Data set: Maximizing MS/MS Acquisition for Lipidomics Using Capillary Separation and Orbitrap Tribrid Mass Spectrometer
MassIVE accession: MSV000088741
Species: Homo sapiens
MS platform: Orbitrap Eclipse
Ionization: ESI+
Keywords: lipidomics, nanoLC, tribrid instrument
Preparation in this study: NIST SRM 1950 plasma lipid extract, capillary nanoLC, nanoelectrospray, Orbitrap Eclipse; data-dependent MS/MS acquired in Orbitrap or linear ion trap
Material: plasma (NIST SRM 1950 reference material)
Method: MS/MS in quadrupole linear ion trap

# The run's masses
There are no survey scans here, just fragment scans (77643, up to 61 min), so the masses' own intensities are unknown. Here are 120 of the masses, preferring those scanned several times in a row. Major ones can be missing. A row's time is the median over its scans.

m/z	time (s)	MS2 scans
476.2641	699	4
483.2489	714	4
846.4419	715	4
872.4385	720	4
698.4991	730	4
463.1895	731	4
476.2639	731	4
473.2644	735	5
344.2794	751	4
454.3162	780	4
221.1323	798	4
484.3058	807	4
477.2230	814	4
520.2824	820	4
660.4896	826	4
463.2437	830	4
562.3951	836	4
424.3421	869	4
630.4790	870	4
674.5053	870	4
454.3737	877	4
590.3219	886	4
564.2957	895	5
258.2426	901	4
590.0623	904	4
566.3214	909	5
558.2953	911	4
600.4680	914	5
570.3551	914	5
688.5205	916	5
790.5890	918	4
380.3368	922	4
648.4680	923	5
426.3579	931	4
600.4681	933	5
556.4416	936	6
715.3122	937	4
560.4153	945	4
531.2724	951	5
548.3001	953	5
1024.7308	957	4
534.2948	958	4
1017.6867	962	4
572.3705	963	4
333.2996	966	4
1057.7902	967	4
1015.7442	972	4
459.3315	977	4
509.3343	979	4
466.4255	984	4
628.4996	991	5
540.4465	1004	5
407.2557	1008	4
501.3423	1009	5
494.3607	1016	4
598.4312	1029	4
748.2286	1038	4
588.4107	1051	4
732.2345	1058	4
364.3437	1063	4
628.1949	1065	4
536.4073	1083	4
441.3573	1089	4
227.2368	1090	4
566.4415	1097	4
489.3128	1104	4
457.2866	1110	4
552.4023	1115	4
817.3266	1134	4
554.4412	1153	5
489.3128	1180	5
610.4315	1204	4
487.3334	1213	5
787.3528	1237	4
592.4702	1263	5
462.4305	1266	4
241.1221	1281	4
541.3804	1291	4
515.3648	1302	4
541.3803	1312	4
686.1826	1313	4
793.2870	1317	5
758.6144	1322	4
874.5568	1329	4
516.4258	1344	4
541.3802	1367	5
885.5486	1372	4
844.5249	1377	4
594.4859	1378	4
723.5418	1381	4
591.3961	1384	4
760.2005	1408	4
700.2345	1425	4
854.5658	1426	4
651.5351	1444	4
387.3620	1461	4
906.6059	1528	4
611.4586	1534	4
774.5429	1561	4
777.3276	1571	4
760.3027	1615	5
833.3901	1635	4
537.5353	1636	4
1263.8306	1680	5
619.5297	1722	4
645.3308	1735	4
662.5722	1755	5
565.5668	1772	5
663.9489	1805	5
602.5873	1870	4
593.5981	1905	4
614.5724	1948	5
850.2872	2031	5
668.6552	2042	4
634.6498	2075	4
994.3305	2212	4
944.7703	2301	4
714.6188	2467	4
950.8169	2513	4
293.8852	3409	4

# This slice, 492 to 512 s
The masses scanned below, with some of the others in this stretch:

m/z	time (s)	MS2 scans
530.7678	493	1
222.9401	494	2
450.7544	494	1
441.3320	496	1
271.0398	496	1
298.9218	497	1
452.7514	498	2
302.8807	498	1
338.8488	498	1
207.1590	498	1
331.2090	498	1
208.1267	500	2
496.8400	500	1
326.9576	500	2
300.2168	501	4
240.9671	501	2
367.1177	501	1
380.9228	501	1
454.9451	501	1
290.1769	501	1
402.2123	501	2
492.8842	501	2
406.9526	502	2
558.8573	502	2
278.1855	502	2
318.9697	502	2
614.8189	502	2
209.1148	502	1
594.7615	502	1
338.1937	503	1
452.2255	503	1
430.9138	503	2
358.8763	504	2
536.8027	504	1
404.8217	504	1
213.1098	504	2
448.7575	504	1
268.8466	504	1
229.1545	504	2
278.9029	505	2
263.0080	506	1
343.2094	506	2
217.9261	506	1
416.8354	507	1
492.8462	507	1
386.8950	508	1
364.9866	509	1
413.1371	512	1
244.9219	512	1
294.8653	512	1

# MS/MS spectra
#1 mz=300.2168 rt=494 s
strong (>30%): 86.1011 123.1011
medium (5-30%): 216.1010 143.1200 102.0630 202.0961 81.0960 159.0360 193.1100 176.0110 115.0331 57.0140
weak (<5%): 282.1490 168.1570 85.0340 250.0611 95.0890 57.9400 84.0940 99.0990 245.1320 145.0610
Ion formula probably C16H30NO4+. A better scan would help confirm this. Much of the strong signal is not assigned to this ion.

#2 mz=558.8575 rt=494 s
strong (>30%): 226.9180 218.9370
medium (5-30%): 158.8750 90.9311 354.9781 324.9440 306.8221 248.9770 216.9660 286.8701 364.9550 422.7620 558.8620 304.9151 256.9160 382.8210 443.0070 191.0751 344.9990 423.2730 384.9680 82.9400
Likely inorganic or metal-containing ion. (p = 0.65)

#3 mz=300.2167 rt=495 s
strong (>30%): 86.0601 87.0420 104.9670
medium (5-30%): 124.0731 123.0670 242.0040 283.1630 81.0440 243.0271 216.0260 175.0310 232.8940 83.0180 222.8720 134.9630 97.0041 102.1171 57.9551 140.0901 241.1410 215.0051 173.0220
Ion C16H30NO4+, likely [M+H]+ of C16H29NO4; structure open. Much of the strong signal is not assigned to this ion.

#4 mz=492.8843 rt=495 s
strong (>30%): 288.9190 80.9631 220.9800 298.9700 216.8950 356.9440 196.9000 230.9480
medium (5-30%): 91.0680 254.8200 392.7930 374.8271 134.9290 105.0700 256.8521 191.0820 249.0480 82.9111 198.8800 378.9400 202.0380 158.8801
Likely inorganic or metal-containing ion. (p = 0.65)

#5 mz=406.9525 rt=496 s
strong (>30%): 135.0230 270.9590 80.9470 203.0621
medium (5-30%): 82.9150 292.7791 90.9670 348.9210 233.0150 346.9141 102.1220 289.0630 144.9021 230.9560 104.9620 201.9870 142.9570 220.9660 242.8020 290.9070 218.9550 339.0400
Likely inorganic or metal-containing ion. (p = 0.65)

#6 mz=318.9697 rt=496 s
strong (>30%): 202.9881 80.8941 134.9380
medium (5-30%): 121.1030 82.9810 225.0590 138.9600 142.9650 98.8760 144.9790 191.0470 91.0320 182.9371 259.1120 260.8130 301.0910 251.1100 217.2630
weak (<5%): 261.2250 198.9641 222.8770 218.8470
Likely inorganic or metal-containing ion. A better scan would help confirm this. (p = 0.78)

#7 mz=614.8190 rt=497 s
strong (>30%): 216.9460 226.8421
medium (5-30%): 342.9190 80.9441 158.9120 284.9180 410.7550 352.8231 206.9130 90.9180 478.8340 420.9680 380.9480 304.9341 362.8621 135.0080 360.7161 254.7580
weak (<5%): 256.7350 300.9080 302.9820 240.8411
Likely inorganic or metal-containing ion. (p = 0.65)

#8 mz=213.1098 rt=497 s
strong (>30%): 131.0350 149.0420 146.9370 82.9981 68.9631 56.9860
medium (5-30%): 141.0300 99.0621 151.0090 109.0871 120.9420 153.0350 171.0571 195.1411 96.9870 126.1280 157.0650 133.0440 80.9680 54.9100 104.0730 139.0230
Formula: undetermined. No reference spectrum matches.

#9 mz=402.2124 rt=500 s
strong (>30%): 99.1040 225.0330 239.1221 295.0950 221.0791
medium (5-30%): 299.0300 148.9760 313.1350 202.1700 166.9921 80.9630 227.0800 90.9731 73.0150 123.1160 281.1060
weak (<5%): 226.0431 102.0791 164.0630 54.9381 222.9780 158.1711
Ion formula probably C19H32NO8+. A better scan would help confirm this. Much of the strong signal is not assigned to this ion.

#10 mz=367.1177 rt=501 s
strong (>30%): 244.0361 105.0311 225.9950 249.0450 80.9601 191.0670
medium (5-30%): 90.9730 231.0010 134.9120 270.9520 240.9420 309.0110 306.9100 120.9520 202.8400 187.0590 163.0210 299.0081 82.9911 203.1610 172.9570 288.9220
Ion formula probably C21H19O6+. Much of the strong signal is not assigned to this ion.

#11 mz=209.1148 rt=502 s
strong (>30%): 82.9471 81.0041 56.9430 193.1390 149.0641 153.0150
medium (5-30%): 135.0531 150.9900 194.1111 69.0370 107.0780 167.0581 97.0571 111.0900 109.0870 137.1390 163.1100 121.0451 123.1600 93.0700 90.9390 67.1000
Neutral losses: CH2O2 to 163.1100. Formula: undetermined. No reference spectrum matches.

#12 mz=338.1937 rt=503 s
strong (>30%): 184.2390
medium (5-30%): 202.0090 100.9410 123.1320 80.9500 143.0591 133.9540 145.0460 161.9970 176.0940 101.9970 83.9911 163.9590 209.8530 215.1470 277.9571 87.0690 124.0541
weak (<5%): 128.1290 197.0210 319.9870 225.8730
Composition C16H29NNaO5+; not identified further. This ion alone may not settle the call. Much of the strong signal is not assigned to this ion.

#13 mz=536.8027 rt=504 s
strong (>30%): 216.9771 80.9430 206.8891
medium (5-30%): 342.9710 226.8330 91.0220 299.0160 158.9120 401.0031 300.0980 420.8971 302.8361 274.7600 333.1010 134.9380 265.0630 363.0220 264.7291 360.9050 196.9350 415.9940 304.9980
Likely inorganic or metal-containing ion. (p = 0.65)

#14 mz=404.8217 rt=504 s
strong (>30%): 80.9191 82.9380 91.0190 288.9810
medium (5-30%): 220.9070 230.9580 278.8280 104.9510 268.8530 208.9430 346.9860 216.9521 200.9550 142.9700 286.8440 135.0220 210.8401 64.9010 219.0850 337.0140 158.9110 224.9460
Likely inorganic or metal-containing ion. (p = 0.65)

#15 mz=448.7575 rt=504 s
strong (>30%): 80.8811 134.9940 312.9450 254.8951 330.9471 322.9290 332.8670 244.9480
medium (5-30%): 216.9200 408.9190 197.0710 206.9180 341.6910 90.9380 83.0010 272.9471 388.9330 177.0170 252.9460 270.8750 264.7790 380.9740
Likely inorganic or metal-containing ion. (p = 0.65)

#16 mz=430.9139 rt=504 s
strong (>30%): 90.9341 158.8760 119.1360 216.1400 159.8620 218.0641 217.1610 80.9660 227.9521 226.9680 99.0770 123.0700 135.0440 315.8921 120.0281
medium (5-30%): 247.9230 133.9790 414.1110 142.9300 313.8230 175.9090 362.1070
Likely salt cluster ion. A better scan would help confirm this. (p = 0.83)

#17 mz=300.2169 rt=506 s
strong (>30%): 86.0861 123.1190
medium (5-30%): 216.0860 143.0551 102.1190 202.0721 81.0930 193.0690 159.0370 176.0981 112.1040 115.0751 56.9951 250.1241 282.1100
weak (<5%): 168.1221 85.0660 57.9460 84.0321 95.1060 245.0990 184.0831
Composition C16H30NO4+; not identified further. A better scan would help confirm this. Much of the strong signal is not assigned to this ion.

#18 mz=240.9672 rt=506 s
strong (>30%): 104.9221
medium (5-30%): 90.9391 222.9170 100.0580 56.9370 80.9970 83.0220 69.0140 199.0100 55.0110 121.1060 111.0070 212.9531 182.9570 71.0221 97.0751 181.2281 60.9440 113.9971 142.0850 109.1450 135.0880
Probably not a sample metabolite as such: salt cluster ion, C4H3O4F3Na3+. A better scan would help confirm this. (p = 0.95)

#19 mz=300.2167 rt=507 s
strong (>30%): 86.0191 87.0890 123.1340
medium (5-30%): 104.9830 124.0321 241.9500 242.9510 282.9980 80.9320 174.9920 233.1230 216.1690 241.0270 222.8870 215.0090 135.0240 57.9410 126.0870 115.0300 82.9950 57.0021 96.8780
Ion formula probably C16H30NO4+. A better scan would help confirm this. Much of the strong signal is not assigned to this ion.

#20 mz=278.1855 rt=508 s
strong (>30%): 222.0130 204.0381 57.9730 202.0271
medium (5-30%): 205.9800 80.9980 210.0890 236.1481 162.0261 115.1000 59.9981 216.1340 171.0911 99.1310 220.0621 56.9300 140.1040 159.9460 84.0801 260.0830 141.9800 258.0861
Formula: undetermined. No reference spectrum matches.

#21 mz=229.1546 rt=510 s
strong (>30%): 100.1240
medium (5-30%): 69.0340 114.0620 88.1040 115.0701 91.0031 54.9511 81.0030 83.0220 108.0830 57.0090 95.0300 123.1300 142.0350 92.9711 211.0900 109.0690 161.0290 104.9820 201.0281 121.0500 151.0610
Ion formula probably C11H21N2O3+. A better scan would help confirm this. (p = 0.79).
Peaks:
  69.0340: C4H5O+

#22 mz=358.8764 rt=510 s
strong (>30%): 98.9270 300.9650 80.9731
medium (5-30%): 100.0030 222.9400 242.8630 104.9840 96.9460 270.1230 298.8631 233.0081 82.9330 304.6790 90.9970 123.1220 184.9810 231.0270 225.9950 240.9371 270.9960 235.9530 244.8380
Likely inorganic or metal-containing ion. (p = 0.65)

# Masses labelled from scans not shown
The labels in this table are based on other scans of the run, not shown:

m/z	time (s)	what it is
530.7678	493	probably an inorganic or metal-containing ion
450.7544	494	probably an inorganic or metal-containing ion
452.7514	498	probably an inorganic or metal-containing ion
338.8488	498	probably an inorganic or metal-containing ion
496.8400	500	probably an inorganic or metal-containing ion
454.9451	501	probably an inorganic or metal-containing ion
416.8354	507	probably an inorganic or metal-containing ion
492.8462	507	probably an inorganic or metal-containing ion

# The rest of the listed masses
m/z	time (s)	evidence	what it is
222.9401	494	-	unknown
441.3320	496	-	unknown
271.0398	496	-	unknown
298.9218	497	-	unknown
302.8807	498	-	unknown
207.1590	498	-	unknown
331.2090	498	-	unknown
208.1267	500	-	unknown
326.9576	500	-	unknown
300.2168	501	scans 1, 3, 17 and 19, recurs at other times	probably C16H29NO4 [M+H]+ (the spectrum may be mixed) (perhaps background, or a peak's tail)
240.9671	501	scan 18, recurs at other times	probably a salt cluster ion (perhaps background, or a peak's tail)
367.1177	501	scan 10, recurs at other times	tentatively C21H19O6+ (the spectrum may be mixed) (perhaps background, or a peak's tail)
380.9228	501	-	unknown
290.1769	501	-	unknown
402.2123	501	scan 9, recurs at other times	tentatively C19H32NO8+ (the spectrum may be mixed) (perhaps background, or a peak's tail)
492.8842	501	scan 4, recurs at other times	probably an inorganic or metal-containing ion (perhaps background, or a peak's tail)
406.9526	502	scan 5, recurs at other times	probably an inorganic or metal-containing ion (perhaps background, or a peak's tail)
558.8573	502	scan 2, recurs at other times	probably an inorganic or metal-containing ion (perhaps background, or a peak's tail)
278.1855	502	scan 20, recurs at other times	unknown (perhaps background, or a peak's tail)
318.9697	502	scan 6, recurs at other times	probably an inorganic or metal-containing ion (perhaps background, or a peak's tail)
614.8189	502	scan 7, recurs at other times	probably an inorganic or metal-containing ion (perhaps background, or a peak's tail)
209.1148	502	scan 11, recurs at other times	unknown (perhaps background, or a peak's tail)
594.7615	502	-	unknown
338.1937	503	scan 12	probably C16H29NNaO5+ (the spectrum may be mixed)
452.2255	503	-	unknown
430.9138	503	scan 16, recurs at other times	probably a salt cluster ion (perhaps background, or a peak's tail)
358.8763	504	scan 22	probably an inorganic or metal-containing ion
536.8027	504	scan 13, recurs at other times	probably an inorganic or metal-containing ion (perhaps background, or a peak's tail)
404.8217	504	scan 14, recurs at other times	probably an inorganic or metal-containing ion (perhaps background, or a peak's tail)
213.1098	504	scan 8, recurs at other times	unknown (perhaps background, or a peak's tail)
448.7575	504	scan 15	probably an inorganic or metal-containing ion
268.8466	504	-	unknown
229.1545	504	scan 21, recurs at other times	tentatively C11H21N2O3+ (perhaps background, or a peak's tail)
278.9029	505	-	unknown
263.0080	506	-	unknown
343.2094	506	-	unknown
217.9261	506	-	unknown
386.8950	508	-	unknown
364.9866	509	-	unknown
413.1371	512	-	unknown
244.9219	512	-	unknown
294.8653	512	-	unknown